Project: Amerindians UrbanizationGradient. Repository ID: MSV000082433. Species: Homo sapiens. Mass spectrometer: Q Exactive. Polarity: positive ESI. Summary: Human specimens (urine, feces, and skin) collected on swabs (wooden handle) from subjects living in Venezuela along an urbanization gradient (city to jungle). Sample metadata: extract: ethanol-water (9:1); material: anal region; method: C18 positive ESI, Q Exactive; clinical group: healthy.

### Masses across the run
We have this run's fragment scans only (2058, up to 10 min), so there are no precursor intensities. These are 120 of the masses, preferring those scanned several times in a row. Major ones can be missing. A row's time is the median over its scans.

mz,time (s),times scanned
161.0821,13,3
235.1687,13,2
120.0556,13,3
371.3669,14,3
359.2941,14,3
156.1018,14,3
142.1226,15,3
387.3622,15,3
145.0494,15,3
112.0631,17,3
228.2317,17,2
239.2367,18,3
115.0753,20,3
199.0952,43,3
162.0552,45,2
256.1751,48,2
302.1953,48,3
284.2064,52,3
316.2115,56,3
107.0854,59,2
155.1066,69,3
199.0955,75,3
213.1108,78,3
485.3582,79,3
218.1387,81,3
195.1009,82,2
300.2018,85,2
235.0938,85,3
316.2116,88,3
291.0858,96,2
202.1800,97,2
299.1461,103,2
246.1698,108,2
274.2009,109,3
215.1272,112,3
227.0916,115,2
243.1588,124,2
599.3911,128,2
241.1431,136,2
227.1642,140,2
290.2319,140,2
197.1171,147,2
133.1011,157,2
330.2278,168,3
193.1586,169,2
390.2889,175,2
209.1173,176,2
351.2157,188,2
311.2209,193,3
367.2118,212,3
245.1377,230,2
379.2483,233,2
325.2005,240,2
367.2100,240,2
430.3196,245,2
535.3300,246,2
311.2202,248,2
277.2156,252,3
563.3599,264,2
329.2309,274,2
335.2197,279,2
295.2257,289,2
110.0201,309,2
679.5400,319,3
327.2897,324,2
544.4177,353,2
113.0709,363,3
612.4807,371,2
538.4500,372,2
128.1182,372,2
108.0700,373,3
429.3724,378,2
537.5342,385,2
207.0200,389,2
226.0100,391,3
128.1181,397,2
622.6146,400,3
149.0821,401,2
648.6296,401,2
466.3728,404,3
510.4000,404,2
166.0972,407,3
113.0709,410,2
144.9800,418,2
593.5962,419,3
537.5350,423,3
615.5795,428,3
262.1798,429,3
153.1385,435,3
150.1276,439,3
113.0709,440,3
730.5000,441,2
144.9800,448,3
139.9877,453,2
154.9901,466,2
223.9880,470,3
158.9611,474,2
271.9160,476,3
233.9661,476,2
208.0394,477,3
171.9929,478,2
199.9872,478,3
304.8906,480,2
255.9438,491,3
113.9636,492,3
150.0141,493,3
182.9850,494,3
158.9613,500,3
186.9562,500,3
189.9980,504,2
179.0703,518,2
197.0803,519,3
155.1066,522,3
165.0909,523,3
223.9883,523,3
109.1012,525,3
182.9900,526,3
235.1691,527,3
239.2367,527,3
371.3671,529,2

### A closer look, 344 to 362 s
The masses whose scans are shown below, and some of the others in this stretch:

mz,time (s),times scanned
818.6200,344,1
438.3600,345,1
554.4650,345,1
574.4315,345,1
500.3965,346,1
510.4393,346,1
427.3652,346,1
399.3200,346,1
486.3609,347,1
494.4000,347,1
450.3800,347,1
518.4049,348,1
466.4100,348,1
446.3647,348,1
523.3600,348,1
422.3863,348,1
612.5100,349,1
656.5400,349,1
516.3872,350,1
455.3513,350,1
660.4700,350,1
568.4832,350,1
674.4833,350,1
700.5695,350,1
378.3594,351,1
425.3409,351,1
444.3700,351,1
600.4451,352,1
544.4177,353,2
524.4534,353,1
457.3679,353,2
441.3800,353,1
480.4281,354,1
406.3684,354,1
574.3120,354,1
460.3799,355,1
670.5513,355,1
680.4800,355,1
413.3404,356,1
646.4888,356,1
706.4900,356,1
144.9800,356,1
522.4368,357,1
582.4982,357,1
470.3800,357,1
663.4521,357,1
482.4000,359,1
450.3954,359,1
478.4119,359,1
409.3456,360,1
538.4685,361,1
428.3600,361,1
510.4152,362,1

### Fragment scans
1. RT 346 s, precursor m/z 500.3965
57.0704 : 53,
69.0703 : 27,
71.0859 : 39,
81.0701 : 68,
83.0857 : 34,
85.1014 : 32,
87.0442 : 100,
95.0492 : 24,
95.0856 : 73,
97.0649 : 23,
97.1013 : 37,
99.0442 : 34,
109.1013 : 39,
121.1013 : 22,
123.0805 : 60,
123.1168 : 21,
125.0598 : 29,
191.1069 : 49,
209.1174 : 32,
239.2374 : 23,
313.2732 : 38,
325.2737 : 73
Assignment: [M+NH4]+ of C28H50O6; a weak lead is CCCCCCCCCCCCc1ccc(OCCOCCOCCOCCOCCO)cc1 or something close to it. A better scan would help confirm this.

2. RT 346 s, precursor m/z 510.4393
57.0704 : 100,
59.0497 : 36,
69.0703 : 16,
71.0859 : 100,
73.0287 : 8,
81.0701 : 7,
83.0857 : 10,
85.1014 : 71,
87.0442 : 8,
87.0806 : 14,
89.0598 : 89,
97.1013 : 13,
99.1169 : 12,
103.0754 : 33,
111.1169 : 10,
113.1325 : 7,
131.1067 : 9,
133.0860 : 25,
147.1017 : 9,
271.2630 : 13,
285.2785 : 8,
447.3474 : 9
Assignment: Peaks explained: 103.0754 C5H11O2+, 85.1014 C6H13+, 71.0859 C5H11+, 69.0703 C5H9+, 59.0497 C3H7O+, 57.0704 C4H9+. [M+NH4]+ of C27H56O7; a weak lead is CCCCCCCCCCCCCCCOCCOCCOCCOCCOCCOCCO or something close to it. Class: Organooxygen compounds.
Candidates for C27H56O7 [M+NH4]+, with the chance of each:
- CCCCCCCCCCCCCCCOCCOCCOCCOCCOCCOCCO 36%
- CCCCCCCCCCCCOCCOCCOCCOCCOCCOCCOC(C)C 5%
- none of these 59%

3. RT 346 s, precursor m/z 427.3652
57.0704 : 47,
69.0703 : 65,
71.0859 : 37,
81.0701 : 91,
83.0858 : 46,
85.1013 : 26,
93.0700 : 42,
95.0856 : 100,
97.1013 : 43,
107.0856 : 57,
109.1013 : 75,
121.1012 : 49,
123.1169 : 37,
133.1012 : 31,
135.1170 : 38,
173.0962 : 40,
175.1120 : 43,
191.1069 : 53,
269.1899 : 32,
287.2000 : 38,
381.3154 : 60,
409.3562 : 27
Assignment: Neutral losses: H2O to 409.3562. Fragments with one fitting formula: 109.1013 C8H13+, 107.0856 C8H11+, 95.0856 C7H11+, 81.0701 C6H9+, 69.0703 C5H9+. Tentative formulas, best first: C23H47N4O3+ 0.13.

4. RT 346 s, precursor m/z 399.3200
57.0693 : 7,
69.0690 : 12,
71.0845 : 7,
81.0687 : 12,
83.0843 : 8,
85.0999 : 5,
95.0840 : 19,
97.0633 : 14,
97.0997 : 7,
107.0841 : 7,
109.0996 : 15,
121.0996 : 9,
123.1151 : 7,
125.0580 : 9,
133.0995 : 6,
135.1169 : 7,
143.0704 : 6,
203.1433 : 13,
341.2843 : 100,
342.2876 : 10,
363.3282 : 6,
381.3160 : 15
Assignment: Tentative composition C22H43N2O4+. This spectrum alone may not be enough to confirm it. Some main peaks are unassigned, so the spectrum may be mixed.

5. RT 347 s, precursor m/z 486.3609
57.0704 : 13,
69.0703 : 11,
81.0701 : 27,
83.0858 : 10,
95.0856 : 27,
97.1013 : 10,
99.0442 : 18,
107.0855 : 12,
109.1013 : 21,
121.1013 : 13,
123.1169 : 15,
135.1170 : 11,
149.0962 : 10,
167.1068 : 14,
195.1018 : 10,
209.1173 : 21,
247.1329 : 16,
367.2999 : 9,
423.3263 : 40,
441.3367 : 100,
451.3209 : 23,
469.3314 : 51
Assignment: Fragments with one fitting formula: 123.1169 C9H15+, 109.1013 C8H13+, 95.0856 C7H11+, 81.0701 C6H9+, 57.0704 C4H9+.

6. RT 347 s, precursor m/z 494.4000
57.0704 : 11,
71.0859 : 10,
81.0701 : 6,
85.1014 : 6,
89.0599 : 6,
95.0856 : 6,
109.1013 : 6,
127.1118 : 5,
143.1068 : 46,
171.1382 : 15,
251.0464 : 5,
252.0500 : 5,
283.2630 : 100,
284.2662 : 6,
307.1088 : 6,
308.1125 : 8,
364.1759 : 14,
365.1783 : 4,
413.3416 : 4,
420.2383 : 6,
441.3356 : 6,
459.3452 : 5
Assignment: Fragments with one fitting formula: 109.1013 C8H13+, 95.0856 C7H11+, 89.0599 C4H9O2+, 71.0859 C5H11+, 57.0704 C4H9+. Tentative formulas, best first: C33H52NO2+ 0.34.

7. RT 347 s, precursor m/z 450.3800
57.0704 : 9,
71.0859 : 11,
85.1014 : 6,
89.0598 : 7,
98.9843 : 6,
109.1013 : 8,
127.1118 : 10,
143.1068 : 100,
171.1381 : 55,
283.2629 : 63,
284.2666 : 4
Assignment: Tentative composition C24H52NO6+.
Candidates for C24H48O6 [M+NH4]+, with the chance of each:
- 2-[2-[2-(2-decoxyethoxy)ethoxy]ethoxy]ethyl hexanoate, CCCCCCCCCCOCCOCCOCCOCCOC(=O)CCCCC 38%
- none of these 62%

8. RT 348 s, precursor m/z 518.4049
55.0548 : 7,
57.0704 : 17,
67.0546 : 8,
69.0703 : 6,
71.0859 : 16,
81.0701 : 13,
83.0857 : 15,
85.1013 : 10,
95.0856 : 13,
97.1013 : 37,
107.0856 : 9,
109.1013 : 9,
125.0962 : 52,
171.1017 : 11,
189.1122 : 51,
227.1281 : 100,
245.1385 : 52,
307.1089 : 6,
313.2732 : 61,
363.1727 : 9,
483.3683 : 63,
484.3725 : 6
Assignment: Neutral losses: H2O + NH3 to 483.3683. Tentative composition C28H56NO7+.

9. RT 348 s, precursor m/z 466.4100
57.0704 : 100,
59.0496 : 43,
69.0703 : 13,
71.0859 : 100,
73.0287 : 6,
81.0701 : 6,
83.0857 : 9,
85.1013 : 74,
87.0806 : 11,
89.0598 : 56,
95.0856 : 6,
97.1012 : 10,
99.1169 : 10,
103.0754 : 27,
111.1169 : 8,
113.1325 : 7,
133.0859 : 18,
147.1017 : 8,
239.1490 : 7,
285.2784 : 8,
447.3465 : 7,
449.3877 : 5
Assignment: Peaks explained: 85.1013 C6H13+, 71.0859 C5H11+, 57.0704 C4H9+. [M+NH4]+ of C25H52O6; a weak lead is CCCCCCCCCCCCCCCOCCOCCOCCOCCOCCO or something close to it. Class: Organooxygen compounds.
Candidates for C25H52O6 [M+NH4]+, with the chance of each:
- CCCCCCCCCCCCCCCOCCOCCOCCOCCOCCO 13%
- CCCCCCCCCCCCCOCC(C)OCC(C)OCCOCCOCCO 5%
- none of these 82%

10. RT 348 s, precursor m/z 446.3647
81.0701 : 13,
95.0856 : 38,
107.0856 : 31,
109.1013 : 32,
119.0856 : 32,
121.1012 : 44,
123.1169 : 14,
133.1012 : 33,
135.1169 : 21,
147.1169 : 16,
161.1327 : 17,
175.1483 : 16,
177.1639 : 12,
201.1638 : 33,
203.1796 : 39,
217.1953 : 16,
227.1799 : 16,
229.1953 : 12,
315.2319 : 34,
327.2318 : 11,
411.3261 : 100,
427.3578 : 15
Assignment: Neutral losses: H2O + NH3 to 411.3261. Fragments with one fitting formula: 135.1169 C10H15+, 119.0856 C9H11+, 109.1013 C8H13+, 107.0856 C8H11+, 95.0856 C7H11+. Tentative formulas, best first: C28H48NO3+ 0.42.

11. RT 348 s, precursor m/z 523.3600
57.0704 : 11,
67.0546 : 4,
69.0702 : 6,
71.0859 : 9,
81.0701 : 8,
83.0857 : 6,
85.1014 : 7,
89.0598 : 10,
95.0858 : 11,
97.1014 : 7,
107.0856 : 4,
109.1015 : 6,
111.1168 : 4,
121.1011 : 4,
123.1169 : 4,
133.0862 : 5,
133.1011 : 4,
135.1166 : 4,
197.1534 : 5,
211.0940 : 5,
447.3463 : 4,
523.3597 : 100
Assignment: Tentative composition C28H52NaO7+.

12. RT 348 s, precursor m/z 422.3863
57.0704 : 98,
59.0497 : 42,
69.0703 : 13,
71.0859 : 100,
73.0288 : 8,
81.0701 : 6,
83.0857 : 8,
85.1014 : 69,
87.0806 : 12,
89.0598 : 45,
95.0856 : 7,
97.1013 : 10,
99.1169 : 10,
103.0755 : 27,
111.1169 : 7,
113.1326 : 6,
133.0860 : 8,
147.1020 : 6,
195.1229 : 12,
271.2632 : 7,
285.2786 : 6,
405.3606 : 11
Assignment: Assigned ions: 71.0859 C5H11+, 57.0704 C4H9+. C23H52NO5+; most likely C23H48O5 as [M+NH4]+. No structure assigned. Class: Organooxygen compounds.

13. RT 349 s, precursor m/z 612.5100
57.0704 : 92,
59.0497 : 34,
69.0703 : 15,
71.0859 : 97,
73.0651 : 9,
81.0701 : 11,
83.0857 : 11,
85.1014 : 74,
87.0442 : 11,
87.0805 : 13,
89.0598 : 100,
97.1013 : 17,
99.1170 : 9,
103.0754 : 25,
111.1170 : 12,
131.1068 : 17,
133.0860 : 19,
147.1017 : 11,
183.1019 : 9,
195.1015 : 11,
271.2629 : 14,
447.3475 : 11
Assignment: Fragments with one fitting formula: 89.0598 C4H9O2+, 85.1014 C6H13+, 71.0859 C5H11+, 59.0497 C3H7O+, 57.0704 C4H9+.

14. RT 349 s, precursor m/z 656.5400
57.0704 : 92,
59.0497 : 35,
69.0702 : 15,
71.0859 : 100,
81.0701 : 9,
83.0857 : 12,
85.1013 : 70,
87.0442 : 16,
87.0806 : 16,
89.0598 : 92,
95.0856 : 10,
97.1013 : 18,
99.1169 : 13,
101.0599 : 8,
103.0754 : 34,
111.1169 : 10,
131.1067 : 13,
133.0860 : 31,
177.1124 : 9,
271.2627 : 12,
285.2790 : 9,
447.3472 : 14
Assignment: Fragments with one fitting formula: 89.0598 C4H9O2+, 85.1013 C6H13+, 71.0859 C5H11+, 59.0497 C3H7O+, 57.0704 C4H9+.

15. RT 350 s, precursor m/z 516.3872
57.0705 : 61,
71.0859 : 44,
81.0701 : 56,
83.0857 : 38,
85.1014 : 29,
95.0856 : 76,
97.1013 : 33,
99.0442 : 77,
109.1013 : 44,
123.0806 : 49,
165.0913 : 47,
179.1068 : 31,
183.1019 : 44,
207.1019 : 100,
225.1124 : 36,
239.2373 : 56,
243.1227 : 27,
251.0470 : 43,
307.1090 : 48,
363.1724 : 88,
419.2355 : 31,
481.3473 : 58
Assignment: C28H54NO7+; most likely C28H50O7 as [M+NH4]+. No structure assigned.

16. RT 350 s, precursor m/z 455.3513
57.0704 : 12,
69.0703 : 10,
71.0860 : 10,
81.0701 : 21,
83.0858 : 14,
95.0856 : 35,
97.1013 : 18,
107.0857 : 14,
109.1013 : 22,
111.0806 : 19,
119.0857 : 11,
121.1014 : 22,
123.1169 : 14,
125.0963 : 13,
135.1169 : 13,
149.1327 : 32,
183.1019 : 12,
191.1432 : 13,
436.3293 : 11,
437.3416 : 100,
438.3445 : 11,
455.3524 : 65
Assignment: Composition C30H47O3+; not identified further.

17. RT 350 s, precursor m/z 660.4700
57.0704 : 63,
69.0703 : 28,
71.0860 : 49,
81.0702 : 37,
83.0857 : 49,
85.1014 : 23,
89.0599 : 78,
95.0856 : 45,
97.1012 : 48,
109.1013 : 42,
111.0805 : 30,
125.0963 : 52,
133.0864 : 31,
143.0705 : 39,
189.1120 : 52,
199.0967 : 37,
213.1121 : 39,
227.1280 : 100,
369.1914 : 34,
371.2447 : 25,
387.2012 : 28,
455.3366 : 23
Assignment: Tentative composition C35H66NO10+.

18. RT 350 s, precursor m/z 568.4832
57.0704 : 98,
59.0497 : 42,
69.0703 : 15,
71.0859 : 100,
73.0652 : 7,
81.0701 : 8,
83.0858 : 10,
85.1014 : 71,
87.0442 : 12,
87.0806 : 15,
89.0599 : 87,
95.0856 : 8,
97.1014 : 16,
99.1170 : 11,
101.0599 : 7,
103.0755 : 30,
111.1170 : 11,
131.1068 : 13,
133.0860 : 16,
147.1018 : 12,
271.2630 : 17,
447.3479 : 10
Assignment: Fragments with one fitting formula: 89.0599 C4H9O2+, 85.1014 C6H13+, 71.0859 C5H11+, 59.0497 C3H7O+, 57.0704 C4H9+.

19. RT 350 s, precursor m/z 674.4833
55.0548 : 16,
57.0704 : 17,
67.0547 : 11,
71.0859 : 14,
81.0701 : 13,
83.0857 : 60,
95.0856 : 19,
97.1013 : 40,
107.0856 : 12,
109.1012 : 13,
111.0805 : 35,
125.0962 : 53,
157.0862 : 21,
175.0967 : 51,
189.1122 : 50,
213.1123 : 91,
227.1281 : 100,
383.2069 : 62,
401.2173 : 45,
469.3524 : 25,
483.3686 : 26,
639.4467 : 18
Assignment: Neutral losses: H2O + NH3 to 639.4467. Assigned product ions: 401.2173 C20H33O8+, 227.1281 C12H19O4+, 213.1123 C11H17O4+, 189.1122 C9H17O4+, 175.0967 C8H15O4+, 83.0857 C6H11+. Tentative composition C36H68NO10+.

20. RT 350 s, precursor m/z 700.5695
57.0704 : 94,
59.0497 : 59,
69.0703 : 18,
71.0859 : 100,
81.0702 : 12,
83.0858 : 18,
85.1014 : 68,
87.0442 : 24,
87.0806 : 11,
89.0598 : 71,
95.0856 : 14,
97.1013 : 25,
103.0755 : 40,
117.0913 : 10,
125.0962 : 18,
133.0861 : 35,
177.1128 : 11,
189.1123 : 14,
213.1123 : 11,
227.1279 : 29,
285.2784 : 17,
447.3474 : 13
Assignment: Tentative formulas, best first: C40H78NO8+ 0.55. Top candidate: [M+H]+ of C40H77NO8. Assuming C40H78NO8+: peaks explained: 71.0859 C5H11+, 57.0704 C4H9+.

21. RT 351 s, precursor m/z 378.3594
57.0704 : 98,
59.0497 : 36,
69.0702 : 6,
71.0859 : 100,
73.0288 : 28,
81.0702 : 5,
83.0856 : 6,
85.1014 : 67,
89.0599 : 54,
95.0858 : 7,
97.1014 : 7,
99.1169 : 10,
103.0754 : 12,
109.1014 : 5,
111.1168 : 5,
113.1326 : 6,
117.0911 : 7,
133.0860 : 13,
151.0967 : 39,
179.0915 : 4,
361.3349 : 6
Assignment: [M+NH4]+ of C21H44O4; a weak lead is 2-[2-(2-pentadecoxyethoxy)ethoxy]ethanol, CCCCCCCCCCCCCCCOCCOCCOCCO or something close to it. Class: Organooxygen compounds.
Candidates for C21H44O4 [M+NH4]+, with the chance of each:
- 2-[2-(2-pentadecoxyethoxy)ethoxy]ethanol, CCCCCCCCCCCCCCCOCCOCCOCCO 29%
- none of these 71%

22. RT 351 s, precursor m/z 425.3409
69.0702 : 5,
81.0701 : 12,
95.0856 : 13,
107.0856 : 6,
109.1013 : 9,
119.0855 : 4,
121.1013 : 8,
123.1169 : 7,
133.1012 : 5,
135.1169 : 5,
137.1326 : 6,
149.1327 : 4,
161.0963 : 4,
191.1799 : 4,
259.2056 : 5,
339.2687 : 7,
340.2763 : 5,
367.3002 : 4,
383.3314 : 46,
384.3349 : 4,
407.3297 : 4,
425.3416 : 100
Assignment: Neutral losses: C2H2O to 383.3314. Composition C29H45O2+; not identified further. Class: Steroids and steroid derivatives. A better scan would help confirm this.

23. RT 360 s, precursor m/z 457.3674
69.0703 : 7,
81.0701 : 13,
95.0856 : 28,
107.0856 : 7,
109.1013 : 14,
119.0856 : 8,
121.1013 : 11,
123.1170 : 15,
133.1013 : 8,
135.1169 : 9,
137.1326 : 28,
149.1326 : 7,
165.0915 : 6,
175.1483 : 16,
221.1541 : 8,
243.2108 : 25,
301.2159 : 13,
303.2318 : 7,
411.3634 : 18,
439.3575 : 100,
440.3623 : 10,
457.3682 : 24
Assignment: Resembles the [M+H-H2O]+ spectrum of Maslinic acid (CC1(C)CCC2(C(=O)O)CCC3(C)C(=CCC4C5(C)CC(O)C(O)C(C)(C)C5CCC43C)C2C1, m/z 455.3520); the precursor differs by +H2. That gives C30H49O3+. The link is tentative.

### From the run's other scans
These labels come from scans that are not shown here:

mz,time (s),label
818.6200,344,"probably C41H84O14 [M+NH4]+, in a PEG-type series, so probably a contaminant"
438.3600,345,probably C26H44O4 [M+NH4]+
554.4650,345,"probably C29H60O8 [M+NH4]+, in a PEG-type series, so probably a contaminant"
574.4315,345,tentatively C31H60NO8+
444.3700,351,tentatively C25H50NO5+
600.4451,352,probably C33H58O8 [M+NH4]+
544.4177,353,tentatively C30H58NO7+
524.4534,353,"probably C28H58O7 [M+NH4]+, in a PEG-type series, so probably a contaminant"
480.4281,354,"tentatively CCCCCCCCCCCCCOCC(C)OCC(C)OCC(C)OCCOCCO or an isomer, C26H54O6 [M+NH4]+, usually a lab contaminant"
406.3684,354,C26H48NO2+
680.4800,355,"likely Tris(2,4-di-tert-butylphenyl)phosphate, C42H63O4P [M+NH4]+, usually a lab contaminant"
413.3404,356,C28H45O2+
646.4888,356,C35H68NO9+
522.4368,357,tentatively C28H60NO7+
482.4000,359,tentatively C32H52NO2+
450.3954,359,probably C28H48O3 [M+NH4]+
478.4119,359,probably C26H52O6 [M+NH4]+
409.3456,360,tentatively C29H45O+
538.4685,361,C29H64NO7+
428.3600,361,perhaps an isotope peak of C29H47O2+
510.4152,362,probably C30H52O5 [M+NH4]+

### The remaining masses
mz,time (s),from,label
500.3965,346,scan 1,"tentatively CCCCCCCCCCCCc1ccc(OCCOCCOCCOCCOCCO)cc1 or an isomer, C28H50O6 [M+NH4]+, usually a lab contaminant"
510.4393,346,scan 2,"tentatively CCCCCCCCCCCCCCCOCCOCCOCCOCCOCCOCCO or an isomer, C27H56O7 [M+NH4]+, usually a lab contaminant"
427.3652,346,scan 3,unassigned
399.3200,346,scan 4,tentatively C22H43N2O4+ (the spectrum may be mixed)
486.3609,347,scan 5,unassigned
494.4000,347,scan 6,unassigned
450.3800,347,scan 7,tentatively C24H52NO6+
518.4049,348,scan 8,tentatively C28H56NO7+
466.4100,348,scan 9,"tentatively CCCCCCCCCCCCCCCOCCOCCOCCOCCOCCO or an isomer, C25H52O6 [M+NH4]+, usually a lab contaminant"
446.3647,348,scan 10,unassigned
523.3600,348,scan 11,tentatively C28H52NaO7+
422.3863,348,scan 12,"probably C23H48O5 [M+NH4]+, in a PEG-type series, so probably a contaminant"
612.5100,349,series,"likely an ethoxylated polymer, in a series with steps of C2H4O"
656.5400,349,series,"likely an ethoxylated polymer, in a series with steps of C2H4O"
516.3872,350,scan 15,probably C28H50O7 [M+NH4]+
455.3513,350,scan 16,C30H47O3+
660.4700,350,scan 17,tentatively C35H66NO10+
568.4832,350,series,"likely an ethoxylated polymer, in a series with steps of C2H4O"
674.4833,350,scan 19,tentatively C36H68NO10+
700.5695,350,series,"likely an ethoxylated polymer, in a series with steps of C2H4O"
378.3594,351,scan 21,"tentatively 2-[2-(2-pentadecoxyethoxy)ethoxy]ethanol or an isomer, C21H44O4 [M+NH4]+, usually a lab contaminant"
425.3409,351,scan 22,probably C29H45O2+
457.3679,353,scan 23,C30H49O3+
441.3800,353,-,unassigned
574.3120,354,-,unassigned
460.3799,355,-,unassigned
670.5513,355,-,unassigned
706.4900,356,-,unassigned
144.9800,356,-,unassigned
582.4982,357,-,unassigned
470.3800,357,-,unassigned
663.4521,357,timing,"probably [M+H]+ of the molecule that gives 680.4800 (likely Tris(2,4-di-tert-butylphenyl)phosphate), usually a lab contaminant"

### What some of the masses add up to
- At 355 s, 2 masses probably come from one molecule, likely Tris(2,4-di-tert-butylphenyl)phosphate (C42H63O4P), usually a lab contaminant: 680.4800 [M+NH4]+ and 663.4521 [M+H]+.